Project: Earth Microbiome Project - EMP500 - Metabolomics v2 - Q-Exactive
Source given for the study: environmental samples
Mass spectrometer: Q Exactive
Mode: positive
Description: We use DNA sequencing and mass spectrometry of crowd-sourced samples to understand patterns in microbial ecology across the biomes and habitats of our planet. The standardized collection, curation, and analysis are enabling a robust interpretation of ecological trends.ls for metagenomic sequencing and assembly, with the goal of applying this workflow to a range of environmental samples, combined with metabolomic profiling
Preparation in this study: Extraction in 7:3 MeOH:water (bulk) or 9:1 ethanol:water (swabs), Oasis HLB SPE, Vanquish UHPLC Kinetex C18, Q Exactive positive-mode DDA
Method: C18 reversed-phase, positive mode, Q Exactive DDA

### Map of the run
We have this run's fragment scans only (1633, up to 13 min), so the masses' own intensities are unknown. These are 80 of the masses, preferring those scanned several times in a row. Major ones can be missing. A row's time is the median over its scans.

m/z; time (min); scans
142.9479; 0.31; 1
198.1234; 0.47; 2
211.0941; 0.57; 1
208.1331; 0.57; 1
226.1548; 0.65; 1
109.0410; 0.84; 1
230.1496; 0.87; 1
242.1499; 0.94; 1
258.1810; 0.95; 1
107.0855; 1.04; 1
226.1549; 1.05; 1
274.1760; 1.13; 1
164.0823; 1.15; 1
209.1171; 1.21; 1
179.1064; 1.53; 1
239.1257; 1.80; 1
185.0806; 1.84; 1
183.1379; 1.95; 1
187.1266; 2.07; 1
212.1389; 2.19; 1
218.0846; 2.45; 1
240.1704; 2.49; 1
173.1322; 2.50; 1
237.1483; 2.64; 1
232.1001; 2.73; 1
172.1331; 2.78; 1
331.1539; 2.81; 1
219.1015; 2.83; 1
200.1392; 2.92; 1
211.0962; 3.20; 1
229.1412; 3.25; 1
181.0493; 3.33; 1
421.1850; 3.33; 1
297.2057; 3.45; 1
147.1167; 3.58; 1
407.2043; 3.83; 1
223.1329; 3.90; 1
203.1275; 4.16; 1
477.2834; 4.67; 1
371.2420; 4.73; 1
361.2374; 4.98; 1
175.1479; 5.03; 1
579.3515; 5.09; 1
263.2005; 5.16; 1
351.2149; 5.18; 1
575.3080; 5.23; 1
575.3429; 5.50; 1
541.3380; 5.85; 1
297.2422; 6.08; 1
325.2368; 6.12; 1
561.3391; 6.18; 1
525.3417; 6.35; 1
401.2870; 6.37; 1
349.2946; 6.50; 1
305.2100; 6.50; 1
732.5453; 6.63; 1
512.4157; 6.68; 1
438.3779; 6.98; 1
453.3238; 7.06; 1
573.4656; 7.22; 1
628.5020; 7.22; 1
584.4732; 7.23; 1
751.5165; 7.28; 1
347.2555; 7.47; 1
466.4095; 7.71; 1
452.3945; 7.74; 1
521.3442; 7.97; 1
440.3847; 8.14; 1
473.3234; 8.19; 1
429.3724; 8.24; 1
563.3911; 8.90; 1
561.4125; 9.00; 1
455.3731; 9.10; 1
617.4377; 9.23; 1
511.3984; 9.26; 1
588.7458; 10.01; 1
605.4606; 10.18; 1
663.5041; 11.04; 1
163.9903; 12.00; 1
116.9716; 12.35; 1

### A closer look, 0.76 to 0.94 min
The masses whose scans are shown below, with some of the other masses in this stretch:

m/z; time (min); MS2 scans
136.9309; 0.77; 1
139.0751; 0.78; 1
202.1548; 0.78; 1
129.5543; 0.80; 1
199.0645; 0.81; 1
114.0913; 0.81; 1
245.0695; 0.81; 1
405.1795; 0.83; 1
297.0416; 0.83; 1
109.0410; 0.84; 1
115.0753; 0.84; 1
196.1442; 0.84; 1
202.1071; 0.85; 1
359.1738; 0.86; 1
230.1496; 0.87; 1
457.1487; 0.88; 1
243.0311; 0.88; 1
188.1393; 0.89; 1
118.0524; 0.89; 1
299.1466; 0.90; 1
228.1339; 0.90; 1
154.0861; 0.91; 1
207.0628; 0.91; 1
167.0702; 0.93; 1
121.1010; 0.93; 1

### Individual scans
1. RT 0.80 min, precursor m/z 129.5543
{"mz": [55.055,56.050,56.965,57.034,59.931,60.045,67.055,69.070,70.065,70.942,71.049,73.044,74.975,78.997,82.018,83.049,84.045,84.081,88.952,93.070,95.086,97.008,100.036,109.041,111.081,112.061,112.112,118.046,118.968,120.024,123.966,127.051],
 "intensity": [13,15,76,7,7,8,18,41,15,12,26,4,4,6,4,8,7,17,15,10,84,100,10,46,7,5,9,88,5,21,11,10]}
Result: Unassigned.

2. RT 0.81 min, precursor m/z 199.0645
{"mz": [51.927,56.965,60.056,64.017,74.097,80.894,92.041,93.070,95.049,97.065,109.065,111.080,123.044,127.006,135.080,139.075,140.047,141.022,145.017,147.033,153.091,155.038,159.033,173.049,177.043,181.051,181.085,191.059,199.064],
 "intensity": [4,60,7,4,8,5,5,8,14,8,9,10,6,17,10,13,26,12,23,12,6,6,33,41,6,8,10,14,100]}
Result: Small ions: 139.075 C8H11O2+, 135.080 C9H11O+, 111.080 C7H11O+, 109.065 C7H9O+, 95.049 C6H7O+.

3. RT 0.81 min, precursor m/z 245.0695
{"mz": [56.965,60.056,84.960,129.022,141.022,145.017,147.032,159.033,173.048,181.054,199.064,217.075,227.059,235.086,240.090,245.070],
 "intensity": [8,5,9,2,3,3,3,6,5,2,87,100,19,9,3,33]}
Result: Reads as metal adduct ion. (p = 0.85)

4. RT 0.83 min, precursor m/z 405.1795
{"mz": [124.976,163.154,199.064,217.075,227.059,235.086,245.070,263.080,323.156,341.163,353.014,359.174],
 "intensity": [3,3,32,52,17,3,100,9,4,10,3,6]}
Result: Precursor loses CH2O2 + H2O to 341.163. Tentative formulas, best first: C16H29N4O6S+, score 0.38.

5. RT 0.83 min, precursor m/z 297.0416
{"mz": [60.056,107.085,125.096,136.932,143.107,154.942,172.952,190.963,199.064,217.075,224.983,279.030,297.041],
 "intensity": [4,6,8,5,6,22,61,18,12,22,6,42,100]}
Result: Precursor loses H2O to 279.030, HPO3 to 217.075, H3PO4 to 199.064. Small ions: 107.085 C8H11+.

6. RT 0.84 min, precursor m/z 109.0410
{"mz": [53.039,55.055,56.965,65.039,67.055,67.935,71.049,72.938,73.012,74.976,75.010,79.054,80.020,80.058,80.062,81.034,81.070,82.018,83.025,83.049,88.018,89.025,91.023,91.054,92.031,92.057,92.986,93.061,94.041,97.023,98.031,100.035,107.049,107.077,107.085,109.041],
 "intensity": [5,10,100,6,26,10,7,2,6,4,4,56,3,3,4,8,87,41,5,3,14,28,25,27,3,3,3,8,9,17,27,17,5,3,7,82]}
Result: Small ions: 81.034 C5H5O+, 65.039 C5H5+, 53.039 C4H5+.

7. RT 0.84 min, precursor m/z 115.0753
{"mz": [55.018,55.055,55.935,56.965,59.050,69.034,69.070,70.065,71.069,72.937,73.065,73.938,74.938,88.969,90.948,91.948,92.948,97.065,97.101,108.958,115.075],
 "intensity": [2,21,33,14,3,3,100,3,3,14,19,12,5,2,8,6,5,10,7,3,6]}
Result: Peaks explained: 97.065 C6H9O+, 73.065 C4H9O+, 69.070 C5H9+, 55.055 C4H7+. C6H11O2+; most likely C6H10O2 as [M+H]+. No structure assigned. (p = 0.96). Class: Lactones.
Candidates for C6H10O2 [M+H]+, with the chance of each: 0.34 Caprolactone, O=C1CCCCCO1; 0.66 other

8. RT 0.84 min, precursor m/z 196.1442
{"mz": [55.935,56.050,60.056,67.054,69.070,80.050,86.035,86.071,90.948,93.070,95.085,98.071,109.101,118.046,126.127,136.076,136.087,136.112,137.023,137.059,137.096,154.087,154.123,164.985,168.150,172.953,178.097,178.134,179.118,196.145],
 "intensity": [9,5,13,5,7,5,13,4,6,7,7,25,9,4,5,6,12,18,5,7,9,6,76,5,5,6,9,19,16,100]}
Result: Assigned product ions: 154.123 C9H16NO+, 98.071 C4H8N3+. C10H18N3O+; most likely C10H17N3O as [M+H]+. No structure assigned. (p = 0.74)

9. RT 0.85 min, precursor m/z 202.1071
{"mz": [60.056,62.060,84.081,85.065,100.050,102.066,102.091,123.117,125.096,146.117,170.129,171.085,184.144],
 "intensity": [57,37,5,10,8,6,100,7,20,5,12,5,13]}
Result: Ion formula probably C9H16NO4+. (p = 0.58)

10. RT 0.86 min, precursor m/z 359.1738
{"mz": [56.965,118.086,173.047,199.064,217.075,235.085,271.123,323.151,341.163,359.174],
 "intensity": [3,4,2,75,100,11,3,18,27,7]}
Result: Precursor loses H2O to 341.163. Tentative formulas, best first: C14H33O6P2+, score 0.42.

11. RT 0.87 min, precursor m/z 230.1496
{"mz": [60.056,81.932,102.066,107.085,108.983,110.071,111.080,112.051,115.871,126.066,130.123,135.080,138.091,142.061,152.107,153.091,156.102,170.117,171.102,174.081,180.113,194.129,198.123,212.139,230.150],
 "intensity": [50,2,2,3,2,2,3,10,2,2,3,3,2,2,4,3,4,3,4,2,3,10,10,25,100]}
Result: Precursor loses H2O to 212.139, CH4O to 198.123, 2 H2O to 194.129. C10H20N3O3+; most likely C10H19N3O3 as [M+H]+. No structure assigned. (p = 0.84)

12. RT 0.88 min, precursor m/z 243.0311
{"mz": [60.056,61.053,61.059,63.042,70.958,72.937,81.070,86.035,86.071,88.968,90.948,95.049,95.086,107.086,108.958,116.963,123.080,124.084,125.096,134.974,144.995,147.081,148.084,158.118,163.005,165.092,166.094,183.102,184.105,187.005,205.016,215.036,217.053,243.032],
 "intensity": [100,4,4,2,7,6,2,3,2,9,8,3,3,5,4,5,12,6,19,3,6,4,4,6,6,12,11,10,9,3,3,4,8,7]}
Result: Small ions: 123.080 C8H11O+.

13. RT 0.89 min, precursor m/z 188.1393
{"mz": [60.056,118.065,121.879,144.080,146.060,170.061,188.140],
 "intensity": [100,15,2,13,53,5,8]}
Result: Composition C8H18N3O2+; not identified further. This ion alone may not settle the call. (p = 0.94)

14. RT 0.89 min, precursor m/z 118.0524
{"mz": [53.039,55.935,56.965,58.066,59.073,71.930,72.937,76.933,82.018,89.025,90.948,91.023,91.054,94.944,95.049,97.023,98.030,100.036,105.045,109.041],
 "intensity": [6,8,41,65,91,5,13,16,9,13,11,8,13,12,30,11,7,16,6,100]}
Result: Small ions: 105.045 C6H5N2+.

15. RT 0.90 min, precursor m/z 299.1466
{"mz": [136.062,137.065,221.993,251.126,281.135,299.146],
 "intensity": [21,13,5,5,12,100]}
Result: Precursor loses H2O to 281.135. Small ions: 136.062 C5H6N5+. Often a marker: 136.062 (protonated adenine); isomers are possible.

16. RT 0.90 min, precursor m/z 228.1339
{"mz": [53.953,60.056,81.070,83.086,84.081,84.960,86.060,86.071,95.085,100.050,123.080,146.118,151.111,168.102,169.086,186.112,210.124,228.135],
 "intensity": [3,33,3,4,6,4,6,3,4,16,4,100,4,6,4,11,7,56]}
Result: Assigned ions: 210.124 C10H16N3O2+, 186.112 C9H16NO3+, 168.102 C9H14NO2+, 146.118 C7H16NO2+, 100.050 C3H6N3O+, 86.060 C4H8NO+. Ion formula probably C10H18N3O3+. (p = 0.55).
Candidates for C10H17N3O3 [M+H]+, with the chance of each: 0.06 2-amino-5-butyl-5-(2-hydroxyethyl)-1H-pyrimidine-4,6-dione, CCCCC1(CCO)C(=O)N=C(N)NC1=O; 0.06 N=C(N)NC(=O)C=CCCCCCC(=O)O (in silico); 0.88 other

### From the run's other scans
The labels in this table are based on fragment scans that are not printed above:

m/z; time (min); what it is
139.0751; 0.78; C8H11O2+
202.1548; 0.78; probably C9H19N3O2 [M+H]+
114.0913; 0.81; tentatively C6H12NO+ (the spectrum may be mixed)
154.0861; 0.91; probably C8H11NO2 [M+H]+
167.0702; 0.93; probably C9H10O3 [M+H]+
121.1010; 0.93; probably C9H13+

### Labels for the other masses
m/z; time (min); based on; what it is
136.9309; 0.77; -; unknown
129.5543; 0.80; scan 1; unknown
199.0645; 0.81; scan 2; unknown
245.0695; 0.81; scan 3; probably a metal adduct ion
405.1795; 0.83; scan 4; unknown
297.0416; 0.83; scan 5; unknown
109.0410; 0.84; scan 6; unknown
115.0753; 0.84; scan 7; probably C6H10O2 [M+H]+
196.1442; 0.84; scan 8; probably C10H17N3O [M+H]+
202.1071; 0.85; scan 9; tentatively C9H16NO4+
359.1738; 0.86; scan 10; unknown
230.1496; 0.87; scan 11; probably C10H19N3O3 [M+H]+
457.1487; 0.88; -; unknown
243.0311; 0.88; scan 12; unknown
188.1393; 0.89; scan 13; probably C8H18N3O2+
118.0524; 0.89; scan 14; unknown
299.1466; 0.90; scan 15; unknown
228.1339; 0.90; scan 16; tentatively C10H18N3O3+
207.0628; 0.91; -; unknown